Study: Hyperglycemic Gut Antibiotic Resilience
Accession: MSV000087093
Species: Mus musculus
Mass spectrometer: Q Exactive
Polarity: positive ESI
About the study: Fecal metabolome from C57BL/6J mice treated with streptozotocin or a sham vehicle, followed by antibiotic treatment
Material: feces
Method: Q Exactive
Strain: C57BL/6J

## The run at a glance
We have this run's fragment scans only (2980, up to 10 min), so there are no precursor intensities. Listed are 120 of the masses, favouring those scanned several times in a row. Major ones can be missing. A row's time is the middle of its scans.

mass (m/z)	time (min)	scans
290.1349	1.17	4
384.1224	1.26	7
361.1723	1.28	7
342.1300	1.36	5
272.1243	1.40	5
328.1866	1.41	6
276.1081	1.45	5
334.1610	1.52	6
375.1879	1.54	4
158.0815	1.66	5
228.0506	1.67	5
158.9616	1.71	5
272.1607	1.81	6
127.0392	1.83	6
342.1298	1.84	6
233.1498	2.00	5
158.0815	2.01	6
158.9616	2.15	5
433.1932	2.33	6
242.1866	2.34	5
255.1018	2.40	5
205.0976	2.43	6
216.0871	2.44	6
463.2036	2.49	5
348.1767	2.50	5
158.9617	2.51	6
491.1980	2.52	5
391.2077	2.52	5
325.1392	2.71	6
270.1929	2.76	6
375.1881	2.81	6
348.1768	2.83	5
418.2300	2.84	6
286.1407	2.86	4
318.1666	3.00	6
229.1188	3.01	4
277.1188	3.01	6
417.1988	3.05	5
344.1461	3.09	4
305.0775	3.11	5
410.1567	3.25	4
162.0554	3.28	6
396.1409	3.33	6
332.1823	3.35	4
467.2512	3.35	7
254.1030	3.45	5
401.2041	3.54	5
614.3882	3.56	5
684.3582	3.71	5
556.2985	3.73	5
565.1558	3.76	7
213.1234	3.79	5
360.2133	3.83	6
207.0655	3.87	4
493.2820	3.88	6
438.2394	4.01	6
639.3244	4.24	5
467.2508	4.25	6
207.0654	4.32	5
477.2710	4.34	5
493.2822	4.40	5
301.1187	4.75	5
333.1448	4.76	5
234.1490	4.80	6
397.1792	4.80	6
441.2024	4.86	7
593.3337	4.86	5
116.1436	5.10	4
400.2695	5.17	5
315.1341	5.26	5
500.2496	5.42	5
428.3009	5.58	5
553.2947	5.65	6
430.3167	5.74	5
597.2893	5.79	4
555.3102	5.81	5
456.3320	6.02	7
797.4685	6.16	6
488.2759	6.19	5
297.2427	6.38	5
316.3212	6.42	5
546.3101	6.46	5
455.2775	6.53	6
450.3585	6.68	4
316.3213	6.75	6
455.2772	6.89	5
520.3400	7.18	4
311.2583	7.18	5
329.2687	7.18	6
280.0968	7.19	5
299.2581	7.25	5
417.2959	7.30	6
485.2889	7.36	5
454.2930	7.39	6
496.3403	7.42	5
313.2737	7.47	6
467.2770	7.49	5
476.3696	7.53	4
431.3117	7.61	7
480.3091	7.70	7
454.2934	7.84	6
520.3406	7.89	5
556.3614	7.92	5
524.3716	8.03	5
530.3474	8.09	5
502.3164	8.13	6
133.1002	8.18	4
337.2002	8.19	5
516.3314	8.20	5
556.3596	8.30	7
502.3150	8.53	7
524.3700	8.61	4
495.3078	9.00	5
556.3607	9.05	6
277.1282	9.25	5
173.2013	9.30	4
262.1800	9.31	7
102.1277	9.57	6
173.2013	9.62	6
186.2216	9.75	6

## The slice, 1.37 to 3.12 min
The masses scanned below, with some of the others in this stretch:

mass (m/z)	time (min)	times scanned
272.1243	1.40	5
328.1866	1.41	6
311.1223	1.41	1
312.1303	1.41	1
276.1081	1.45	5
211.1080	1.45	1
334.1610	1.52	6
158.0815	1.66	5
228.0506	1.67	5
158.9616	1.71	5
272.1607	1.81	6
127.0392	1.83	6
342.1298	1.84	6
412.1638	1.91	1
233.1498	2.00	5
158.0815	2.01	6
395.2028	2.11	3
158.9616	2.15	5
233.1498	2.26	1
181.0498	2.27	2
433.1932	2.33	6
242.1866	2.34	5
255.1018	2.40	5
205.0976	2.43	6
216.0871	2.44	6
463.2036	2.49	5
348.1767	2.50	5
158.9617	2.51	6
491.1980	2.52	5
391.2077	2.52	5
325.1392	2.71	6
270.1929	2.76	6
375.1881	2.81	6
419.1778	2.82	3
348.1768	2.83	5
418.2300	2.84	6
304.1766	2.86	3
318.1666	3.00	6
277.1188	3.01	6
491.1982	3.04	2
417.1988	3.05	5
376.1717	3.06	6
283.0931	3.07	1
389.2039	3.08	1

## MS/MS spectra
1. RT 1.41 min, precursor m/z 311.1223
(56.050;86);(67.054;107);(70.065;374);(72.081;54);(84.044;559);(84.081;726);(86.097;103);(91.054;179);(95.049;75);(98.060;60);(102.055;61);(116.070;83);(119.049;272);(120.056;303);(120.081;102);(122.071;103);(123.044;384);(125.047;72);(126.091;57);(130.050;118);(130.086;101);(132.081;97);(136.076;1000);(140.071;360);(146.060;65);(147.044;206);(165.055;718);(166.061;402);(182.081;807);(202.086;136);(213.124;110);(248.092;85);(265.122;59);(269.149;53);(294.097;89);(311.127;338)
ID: Likely Glutamyltyrosine, NC(CCC(=O)NC(Cc1ccc(O)cc1)C(=O)O)C(=O)O or a close isomer (C14H18N2O6, [M+H]+). Estimated probability 0.88.
Candidates for C14H18N2O6 [M+H]+, with the chance of each: 43% Glutamyltyrosine, NC(CCC(=O)NC(Cc1ccc(O)cc1)C(=O)O)C(=O)O; 6% alpha-Glutamyl-Tyrosine, NC(CCC(=O)O)C(=O)NC(Cc1ccc(O)cc1)C(=O)O; 51% something else
Fragment ions: 56.050 C3H6N+; 67.054 C5H7+; 70.065 C4H8N+; 72.081 C4H10N+; 84.044 C4H6NO+; 84.081 C5H10N+; 86.097 C5H12N+; 91.054 C7H7+; 95.049 C6H7O+; 98.060 C5H8NO+; 102.055 C4H8NO2+; 116.070 C5H10NO2+; 119.049 C8H7O+; 120.081 C8H10N+; 123.044 C7H7O2+; 126.091 C7H12NO+; 130.050 C5H8NO3+; 130.086 C6H12NO2+; 132.081 C9H10N+; 136.076 C8H10NO+; 140.071 C7H10NO2+; 146.060 C9H8NO+; 147.044 C9H7O2+; 165.055 C9H9O3+; 182.081 C9H12NO3+; 202.086 C12H12NO2+; 213.124 C10H17N2O3+ (C4H2O3 lost); 248.092 C13H14NO4+ (CH5NO2 lost); 294.097 C14H16NO6+ (NH3 lost); 311.127 C14H19N2O6+ (precursor)

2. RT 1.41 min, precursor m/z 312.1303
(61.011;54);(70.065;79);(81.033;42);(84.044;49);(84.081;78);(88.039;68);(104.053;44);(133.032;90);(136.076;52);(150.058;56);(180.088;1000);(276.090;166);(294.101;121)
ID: C12H18N5O5+; most likely C12H17N5O5 as [M+H]+. No structure assigned. Estimated probability 0.90.
Candidates for C12H17N5O5 [M+H]+, with the chance of each: 28% N2,N2-Dimethylguanosine, CN(C)c1nc2c(ncn2C2OC(CO)C(O)C2O)c(=O)[nH]1; 5% COC1OC(n2cnc3c(=O)[nH]c(N(C)C)nc32)C(O)C1O; 67% something else
Fragment ions: 70.065 C4H8N+; 81.033 C5H5O+; 84.044 C4H6NO+; 84.081 C5H10N+; 88.039 C3H6NO2+; 136.076 C8H10NO+; 180.088 C7H10N5O+

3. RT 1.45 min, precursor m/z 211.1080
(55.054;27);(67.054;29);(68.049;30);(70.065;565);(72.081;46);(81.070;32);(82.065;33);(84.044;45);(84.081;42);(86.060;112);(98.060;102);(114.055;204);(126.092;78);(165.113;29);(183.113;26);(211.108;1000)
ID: Tentatively Cyclic-Pro-hyp, O=C1C2CC(O)CN2C(=O)C2CCCN12 or a related isomer (C10H14N2O3, [M+H]+). Estimated probability 0.52.
Fragment ions: 55.054 C4H7+; 67.054 C5H7+; 68.049 C4H6N+; 70.065 C4H8N+; 72.081 C4H10N+; 81.070 C6H9+; 82.065 C5H8N+; 84.044 C4H6NO+; 84.081 C5H10N+; 86.060 C4H8NO+; 98.060 C5H8NO+; 114.055 C5H8NO2+ (C5H7NO lost); 126.092 C7H12NO+ (C3H3NO2 lost); 183.113 C9H15N2O2+ (CO lost); 211.108 C10H15N2O3+ (precursor)

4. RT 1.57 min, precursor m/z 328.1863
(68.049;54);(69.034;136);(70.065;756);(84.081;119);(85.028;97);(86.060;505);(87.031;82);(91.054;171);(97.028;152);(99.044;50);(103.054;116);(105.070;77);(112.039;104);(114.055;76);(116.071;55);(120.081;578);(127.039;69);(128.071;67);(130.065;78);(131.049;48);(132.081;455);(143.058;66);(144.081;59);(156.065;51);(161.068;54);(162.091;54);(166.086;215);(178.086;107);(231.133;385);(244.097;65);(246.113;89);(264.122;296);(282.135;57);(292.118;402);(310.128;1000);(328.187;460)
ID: C15H26N3O5+; most likely C15H25N3O5 as [M+H]+. No structure assigned. Estimated probability 0.93.
Candidates for C15H25N3O5 [M+H]+, with the chance of each: 15% CC(C)C(NC(=O)C1CC(O)CN1C(=O)C1CCCN1)C(=O)O (in silico); 85% something else
Fragment ions: 68.049 C4H6N+; 69.034 C4H5O+; 70.065 C4H8N+; 84.081 C5H10N+; 85.028 C4H5O2+; 86.060 C4H8NO+; 91.054 C7H7+; 97.028 C5H5O2+; 99.044 C5H7O2+; 103.054 C8H7+; 105.070 C8H9+; 112.039 C5H6NO2+; 114.055 C5H8NO2+; 116.071 C5H10NO2+; 120.081 C8H10N+; 127.039 C6H7O3+; 128.071 C6H10NO2+; 130.065 C9H8N+; 131.049 C9H7O+; 132.081 C9H10N+; 144.081 C10H10N+; 156.065 C7H10NO3+; 162.091 C10H12NO+; 166.086 C9H12NO2+; 178.086 C10H12NO2+; 231.133 C10H19N2O4+ (C5H7NO lost); 246.113 C14H16NO3+; 264.122 C14H18NO4+; 328.187 C15H26N3O5+ (precursor)

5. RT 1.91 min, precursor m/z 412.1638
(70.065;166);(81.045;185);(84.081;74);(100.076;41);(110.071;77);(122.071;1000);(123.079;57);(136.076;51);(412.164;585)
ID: Low-mass fragments fit 136.076 C8H10NO+, 122.071 C6H8N3+, 110.071 C5H8N3+, 84.081 C5H10N+, 81.045 C4H5N2+, 70.065 C4H8N+. Formula candidates: C23H23N3NaO3+ 0.18. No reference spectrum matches.

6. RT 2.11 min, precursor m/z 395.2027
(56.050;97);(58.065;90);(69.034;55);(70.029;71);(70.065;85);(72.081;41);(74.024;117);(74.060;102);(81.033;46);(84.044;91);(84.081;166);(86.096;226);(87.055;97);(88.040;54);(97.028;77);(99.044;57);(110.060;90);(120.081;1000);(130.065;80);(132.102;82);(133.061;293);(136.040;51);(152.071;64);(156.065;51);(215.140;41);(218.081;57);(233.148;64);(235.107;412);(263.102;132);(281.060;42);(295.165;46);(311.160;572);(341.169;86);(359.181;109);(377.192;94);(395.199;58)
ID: Tentative composition C16H31N2O9+. Estimated probability 0.57.
Fragment ions: 56.050 C3H6N+; 58.065 C3H8N+; 69.034 C4H5O+; 70.029 C3H4NO+; 70.065 C4H8N+; 72.081 C4H10N+; 74.024 C2H4NO2+; 74.060 C3H8NO+; 81.033 C5H5O+; 84.044 C4H6NO+; 84.081 C5H10N+; 86.096 C5H12N+; 87.055 C3H7N2O+; 88.040 C3H6NO2+; 97.028 C5H5O2+; 99.044 C5H7O2+; 110.060 C6H8NO+; 120.081 C8H10N+; 130.065 C9H8N+; 132.102 C6H14NO2+; 133.061 C4H9N2O3+; 136.040 C7H6NO2+; 152.071 C8H10NO2+; 156.065 C7H10NO3+; 215.140 C10H19N2O3+; 263.102 C13H15N2O4+; 295.165 C15H23N2O4+; 311.160 C15H23N2O5+; 359.181 C16H27N2O7+ (2 H2O lost); 377.192 C16H29N2O8+ (H2O lost); 395.199 C16H31N2O9+ (precursor)

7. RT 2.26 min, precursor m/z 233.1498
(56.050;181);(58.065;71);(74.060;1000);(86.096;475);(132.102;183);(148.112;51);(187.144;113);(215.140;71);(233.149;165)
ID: C10H21N2O4+; most likely C10H20N2O4 as [M+H]+. No structure assigned. Estimated probability 0.99. Likely class: Carboxylic acids and derivatives.
Fragment ions: 56.050 C3H6N+; 58.065 C3H8N+; 74.060 C3H8NO+; 86.096 C5H12N+; 132.102 C6H14NO2+; 187.144 C9H19N2O2+ (CH2O2 lost); 215.140 C10H19N2O3+ (H2O lost); 233.149 C10H21N2O4+ (precursor)

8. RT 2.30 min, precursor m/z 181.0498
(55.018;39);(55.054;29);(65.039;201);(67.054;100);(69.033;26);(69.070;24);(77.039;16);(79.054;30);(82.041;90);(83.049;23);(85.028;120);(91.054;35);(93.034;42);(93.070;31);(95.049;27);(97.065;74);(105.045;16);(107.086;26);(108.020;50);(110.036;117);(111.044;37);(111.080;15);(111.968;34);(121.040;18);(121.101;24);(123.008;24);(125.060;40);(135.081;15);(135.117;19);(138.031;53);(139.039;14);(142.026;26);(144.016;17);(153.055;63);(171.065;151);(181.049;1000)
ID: [M+H-H2O]+ of C9H10O5, probably Syringic acid, COc1cc(C(=O)O)cc(OC)c1O. Estimated probability 0.72.
Candidates for C9H10O5 [M+H-H2O]+, with the chance of each: 72% Syringic acid, COc1cc(C(=O)O)cc(OC)c1O; 5% 3-Hydroxy-4,5-dimethoxybenzoic acid, COc1cc(C(=O)O)cc(O)c1OC; 23% something else
Fragment ions: 55.018 C3H3O+; 65.039 C5H5+; 67.054 C5H7+; 69.033 C4H5O+; 77.039 C6H5+ phenyl; 79.054 C6H7+; 83.049 C5H7O+ (C4H2O3 lost); 85.028 C4H5O2+ (C5H4O2 lost); 91.054 C7H7+ (C2H2O4 lost); 93.034 C6H5O+ (C3H4O3 lost); 93.070 C7H9+ (C2O4 lost); 95.049 C6H7O+ (C3H2O3 lost); 97.065 C6H9O+ (C3O3 lost); 108.020 C6H4O2+•; 110.036 C6H6O2+•; 111.044 C6H7O2+ (C3H2O2 lost); 125.060 C7H9O2+ (C2O2 lost); 138.031 C7H6O3+•; 139.039 C7H7O3+ (C2H2O lost); 142.026 C6H6O4+•; 153.055 C8H9O3+ (CO lost); 181.049 C9H9O4+ (precursor)

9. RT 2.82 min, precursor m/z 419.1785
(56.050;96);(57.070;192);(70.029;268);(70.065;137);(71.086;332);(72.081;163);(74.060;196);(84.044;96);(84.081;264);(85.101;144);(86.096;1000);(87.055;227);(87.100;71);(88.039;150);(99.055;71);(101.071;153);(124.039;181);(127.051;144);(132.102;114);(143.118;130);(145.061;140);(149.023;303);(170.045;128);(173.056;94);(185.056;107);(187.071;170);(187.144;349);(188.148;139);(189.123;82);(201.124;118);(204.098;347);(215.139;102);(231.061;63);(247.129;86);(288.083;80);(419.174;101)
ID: C16H27N4O9+; most likely C16H26N4O9 as [M+H]+. No structure assigned. Estimated probability 0.92. Likely class: Polypeptides.
Fragment ions: 56.050 C3H6N+; 57.070 C4H9+; 70.029 C3H4NO+; 70.065 C4H8N+; 71.086 C5H11+; 72.081 C4H10N+; 74.060 C3H8NO+; 84.044 C4H6NO+; 84.081 C5H10N+; 85.101 C6H13+; 86.096 C5H12N+; 87.055 C3H7N2O+; 88.039 C3H6NO2+; 99.055 C4H7N2O+; 101.071 C4H9N2O+; 124.039 C6H6NO2+; 127.051 C5H7N2O2+; 132.102 C6H14NO2+; 143.118 C7H15N2O+; 145.061 C5H9N2O3+; 149.023 C8H5O3+; 170.045 C7H8NO4+; 173.056 C6H9N2O4+; 185.056 C7H9N2O4+; 187.071 C7H11N2O4+; 187.144 C9H19N2O2+; 189.123 C8H17N2O3+; 201.124 C9H17N2O3+; 204.098 C7H14N3O4+; 215.139 C10H19N2O3+; 231.061 C8H11N2O6+; 247.129 C10H19N2O5+; 288.083 C10H14N3O7+; 419.174 C16H27N4O9+ (precursor)

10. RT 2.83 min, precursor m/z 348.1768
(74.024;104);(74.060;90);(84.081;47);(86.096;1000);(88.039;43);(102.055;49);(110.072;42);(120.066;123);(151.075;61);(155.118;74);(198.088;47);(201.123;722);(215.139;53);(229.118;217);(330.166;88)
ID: Tentatively Ile-Asp-Thr, CCC(C)C(N)C(=O)NC(CC(=O)O)C(=O)NC(C(=O)O)C(C)O or a related isomer (C14H25N3O7, [M+H]+). Estimated probability 0.52.
Candidates for C14H25N3O7 [M+H]+, with the chance of each: 35% Ile-Asp-Thr, CCC(C)C(N)C(=O)NC(CC(=O)O)C(=O)NC(C(=O)O)C(C)O; 5% Leu-Asp-Thr, CC(C)CC(N)C(=O)NC(CC(=O)O)C(=O)NC(C(=O)O)C(C)O; 60% something else
Fragment ions: 74.024 C2H4NO2+; 74.060 C3H8NO+; 84.081 C5H10N+; 86.096 C5H12N+; 88.039 C3H6NO2+; 102.055 C4H8NO2+; 110.072 C5H8N3+; 120.066 C4H10NO3+; 151.075 C9H11O2+; 155.118 C8H15N2O+; 198.088 C8H12N3O3+; 201.123 C9H17N2O3+; 215.139 C10H19N2O3+; 229.118 C10H17N2O4+; 330.166 C14H24N3O6+ (H2O lost)

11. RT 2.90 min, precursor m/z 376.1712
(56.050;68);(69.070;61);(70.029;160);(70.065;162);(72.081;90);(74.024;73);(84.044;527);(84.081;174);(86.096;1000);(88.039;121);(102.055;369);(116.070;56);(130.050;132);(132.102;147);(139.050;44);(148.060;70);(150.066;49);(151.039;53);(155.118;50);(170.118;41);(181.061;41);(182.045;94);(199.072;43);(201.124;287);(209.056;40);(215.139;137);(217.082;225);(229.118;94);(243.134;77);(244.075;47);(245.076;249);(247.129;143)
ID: Tentatively Glu-Asp-Ile, CCC(C)C(NC(=O)C(CC(=O)O)NC(=O)C(N)CCC(=O)O)C(=O)O or a related isomer (C15H25N3O8, [M+H]+). Estimated probability 0.51.
Candidates for C15H25N3O8 [M+H]+, with the chance of each: 28% Glu-Asp-Ile, CCC(C)C(NC(=O)C(CC(=O)O)NC(=O)C(N)CCC(=O)O)C(=O)O; 5% Glu-Asp-Leu, CC(C)CC(NC(=O)C(CC(=O)O)NC(=O)C(N)CCC(=O)O)C(=O)O; 67% something else
Fragment ions: 56.050 C3H6N+; 69.070 C5H9+; 70.029 C3H4NO+; 70.065 C4H8N+; 72.081 C4H10N+; 74.024 C2H4NO2+; 84.044 C4H6NO+; 84.081 C5H10N+; 86.096 C5H12N+; 88.039 C3H6NO2+; 102.055 C4H8NO2+; 116.070 C5H10NO2+; 130.050 C5H8NO3+; 132.102 C6H14NO2+; 139.050 C6H7N2O2+; 148.060 C5H10NO4+; 150.066 C7H8N3O+; 151.039 C8H7O3+; 155.118 C8H15N2O+; 170.118 C9H16NO2+; 181.061 C8H9N2O3+; 182.045 C8H8NO4+; 199.072 C8H11N2O4+; 201.124 C9H17N2O3+; 215.139 C10H19N2O3+; 217.082 C8H13N2O5+; 229.118 C10H17N2O4+; 243.134 C11H19N2O4+; 245.076 C9H13N2O6+; 247.129 C10H19N2O5+

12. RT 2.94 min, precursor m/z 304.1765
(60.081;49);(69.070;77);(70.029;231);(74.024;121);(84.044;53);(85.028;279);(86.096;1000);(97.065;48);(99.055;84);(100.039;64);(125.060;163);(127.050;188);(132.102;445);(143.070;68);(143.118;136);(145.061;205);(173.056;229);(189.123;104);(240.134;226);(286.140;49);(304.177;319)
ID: A weak lead: CAR 7:1;O2, C14H25NO6, [M+H]+. A better scan would help confirm this. Estimated probability 0.60.
Fragment ions: 60.081 C3H10N+; 69.070 C5H9+; 70.029 C3H4NO+; 74.024 C2H4NO2+; 84.044 C4H6NO+; 85.028 C4H5O2+; 86.096 C5H12N+; 97.065 C6H9O+; 100.039 C4H6NO2+; 125.060 C7H9O2+; 132.102 C6H14NO2+; 143.070 C7H11O3+; 304.177 C14H26NO6+ (precursor)

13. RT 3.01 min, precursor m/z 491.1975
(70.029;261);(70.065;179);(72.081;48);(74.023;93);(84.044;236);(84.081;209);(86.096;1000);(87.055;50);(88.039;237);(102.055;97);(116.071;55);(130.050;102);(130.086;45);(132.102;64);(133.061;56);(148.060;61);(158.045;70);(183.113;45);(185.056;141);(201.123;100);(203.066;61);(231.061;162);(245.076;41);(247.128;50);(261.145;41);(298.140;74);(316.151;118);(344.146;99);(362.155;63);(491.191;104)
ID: C19H31N4O11+; most likely C19H30N4O11 as [M+H]+. No structure assigned. Estimated probability 0.83.
Candidates for C19H30N4O11 [M+H]+, with the chance of each: 7% CC(C)CC(NC(=O)C(CC(=O)O)NC(=O)C(N)CC(=O)O)C(=O)NC(CCC(=O)O)C(=O)O (in silico); 3% Asp-Leu-Glu-Asp, CC(C)CC(NC(=O)C(N)CC(=O)O)C(=O)NC(CCC(=O)O)C(=O)NC(CC(=O)O)C(=O)O; 90% something else
Fragment ions: 70.029 C3H4NO+; 70.065 C4H8N+; 72.081 C4H10N+; 74.023 C2H4NO2+; 84.044 C4H6NO+; 84.081 C5H10N+; 86.096 C5H12N+; 87.055 C3H7N2O+; 88.039 C3H6NO2+; 102.055 C4H8NO2+; 116.071 C5H10NO2+; 130.050 C5H8NO3+; 130.086 C6H12NO2+; 132.102 C6H14NO2+; 133.061 C4H9N2O3+; 148.060 C5H10NO4+; 158.045 C6H8NO4+; 183.113 C9H15N2O2+; 185.056 C7H9N2O4+; 201.123 C9H17N2O3+; 203.066 C7H11N2O5+; 231.061 C8H11N2O6+; 245.076 C9H13N2O6+; 247.128 C10H19N2O5+; 261.145 C11H21N2O5+; 298.140 C13H20N3O5+; 316.151 C13H22N3O6+; 344.146 C14H22N3O7+; 362.155 C14H24N3O8+

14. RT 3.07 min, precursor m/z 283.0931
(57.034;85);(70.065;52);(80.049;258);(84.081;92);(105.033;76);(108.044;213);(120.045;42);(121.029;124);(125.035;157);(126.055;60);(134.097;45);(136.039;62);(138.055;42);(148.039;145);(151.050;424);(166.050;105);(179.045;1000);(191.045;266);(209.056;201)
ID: C12H15N2O6+; most likely C12H14N2O6 as [M+H]+. No structure assigned. Estimated probability 0.82.
Fragment ions: 57.034 C3H5O+; 70.065 C4H8N+; 80.049 C5H6N+; 84.081 C5H10N+; 105.033 C7H5O+; 108.044 C6H6NO+; 120.045 C7H6NO+; 121.029 C7H5O2+; 125.035 C5H5N2O2+; 126.055 C6H8NO2+; 134.097 C9H12N+; 136.039 C7H6NO2+; 138.055 C7H8NO2+; 148.039 C8H6NO2+; 151.050 C7H7N2O2+; 166.050 C8H8NO3+; 179.045 C8H7N2O3+; 191.045 C9H7N2O3+ (C3H8O3 lost); 209.056 C9H9N2O4+ (C3H6O2 lost)

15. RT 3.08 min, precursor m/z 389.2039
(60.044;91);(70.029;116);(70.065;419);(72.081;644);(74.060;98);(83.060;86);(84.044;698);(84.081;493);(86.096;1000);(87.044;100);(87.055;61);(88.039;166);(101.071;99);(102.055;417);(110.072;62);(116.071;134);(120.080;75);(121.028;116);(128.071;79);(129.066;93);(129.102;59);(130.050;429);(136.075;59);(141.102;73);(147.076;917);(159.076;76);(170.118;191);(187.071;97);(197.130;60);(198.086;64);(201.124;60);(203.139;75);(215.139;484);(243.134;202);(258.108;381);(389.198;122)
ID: Tentatively Leu-Glu-Gln, CC(C)CC(N)C(=O)NC(CCC(=O)O)C(=O)NC(CCC(N)=O)C(=O)O or a related isomer (C16H28N4O7, [M+H]+). Estimated probability 0.51.
Fragment ions: 60.044 C2H6NO+; 70.029 C3H4NO+; 70.065 C4H8N+; 72.081 C4H10N+; 74.060 C3H8NO+; 83.060 C4H7N2+; 84.044 C4H6NO+; 84.081 C5H10N+; 86.096 C5H12N+; 87.044 C4H7O2+; 87.055 C3H7N2O+; 88.039 C3H6NO2+; 101.071 C4H9N2O+; 102.055 C4H8NO2+; 110.072 C5H8N3+; 116.071 C5H10NO2+; 120.080 C8H10N+; 121.028 C7H5O2+; 128.071 C6H10NO2+; 129.066 C5H9N2O2+; 129.102 C6H13N2O+; 130.050 C5H8NO3+; 136.075 C8H10NO+; 141.102 C7H13N2O+; 147.076 C5H11N2O3+; 159.076 C6H11N2O3+; 170.118 C9H16NO2+; 187.071 C7H11N2O4+; 198.086 C8H12N3O3+; 201.124 C9H17N2O3+; 203.139 C9H19N2O3+; 215.139 C10H19N2O3+; 243.134 C11H19N2O4+; 258.108 C10H16N3O5+; 389.198 C16H29N4O7+ (precursor)

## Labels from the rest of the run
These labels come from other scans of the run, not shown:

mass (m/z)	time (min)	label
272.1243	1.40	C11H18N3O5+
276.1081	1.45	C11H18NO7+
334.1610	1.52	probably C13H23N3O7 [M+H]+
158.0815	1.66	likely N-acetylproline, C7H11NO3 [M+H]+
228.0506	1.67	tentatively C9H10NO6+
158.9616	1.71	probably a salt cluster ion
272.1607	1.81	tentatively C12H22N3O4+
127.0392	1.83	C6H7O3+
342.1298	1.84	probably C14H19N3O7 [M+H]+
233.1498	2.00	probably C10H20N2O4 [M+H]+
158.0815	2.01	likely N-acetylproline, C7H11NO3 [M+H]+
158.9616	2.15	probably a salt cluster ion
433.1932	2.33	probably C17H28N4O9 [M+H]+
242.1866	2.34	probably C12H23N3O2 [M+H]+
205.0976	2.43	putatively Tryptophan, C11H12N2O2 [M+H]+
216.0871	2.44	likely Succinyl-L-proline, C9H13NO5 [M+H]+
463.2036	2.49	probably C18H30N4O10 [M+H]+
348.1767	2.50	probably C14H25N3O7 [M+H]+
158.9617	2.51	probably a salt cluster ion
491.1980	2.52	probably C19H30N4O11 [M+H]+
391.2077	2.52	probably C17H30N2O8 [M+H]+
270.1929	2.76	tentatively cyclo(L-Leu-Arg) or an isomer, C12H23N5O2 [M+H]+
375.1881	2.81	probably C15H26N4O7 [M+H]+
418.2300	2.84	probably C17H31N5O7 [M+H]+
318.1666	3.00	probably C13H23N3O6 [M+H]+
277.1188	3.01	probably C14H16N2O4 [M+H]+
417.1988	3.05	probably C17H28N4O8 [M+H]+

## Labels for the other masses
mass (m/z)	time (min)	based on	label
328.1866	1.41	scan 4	probably C15H25N3O5 [M+H]+
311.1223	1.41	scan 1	likely Glutamyltyrosine or an isomer, C14H18N2O6 [M+H]+
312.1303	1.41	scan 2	probably C12H17N5O5 [M+H]+
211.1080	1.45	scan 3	tentatively Cyclic-Pro-hyp or an isomer, C10H14N2O3 [M+H]+
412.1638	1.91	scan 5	unassigned
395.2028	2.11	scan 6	tentatively C16H31N2O9+
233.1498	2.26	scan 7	probably C10H20N2O4 [M+H]+
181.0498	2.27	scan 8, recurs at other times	likely Syringic acid, C9H10O5 [M+H-H2O]+ (perhaps background, or a peak's tail)
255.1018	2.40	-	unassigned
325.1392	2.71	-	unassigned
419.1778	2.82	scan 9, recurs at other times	probably C16H26N4O9 [M+H]+ (perhaps background, or a peak's tail)
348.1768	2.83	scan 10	tentatively Ile-Asp-Thr or an isomer, C14H25N3O7 [M+H]+
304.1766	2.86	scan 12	tentatively CAR 7:1;O2, C14H25NO6 [M+H]+
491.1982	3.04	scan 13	probably C19H30N4O11 [M+H]+
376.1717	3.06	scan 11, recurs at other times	tentatively Glu-Asp-Ile or an isomer, C15H25N3O8 [M+H]+ (perhaps background, or a peak's tail)
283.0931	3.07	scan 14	probably C12H14N2O6 [M+H]+
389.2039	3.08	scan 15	tentatively Leu-Glu-Gln or an isomer, C16H28N4O7 [M+H]+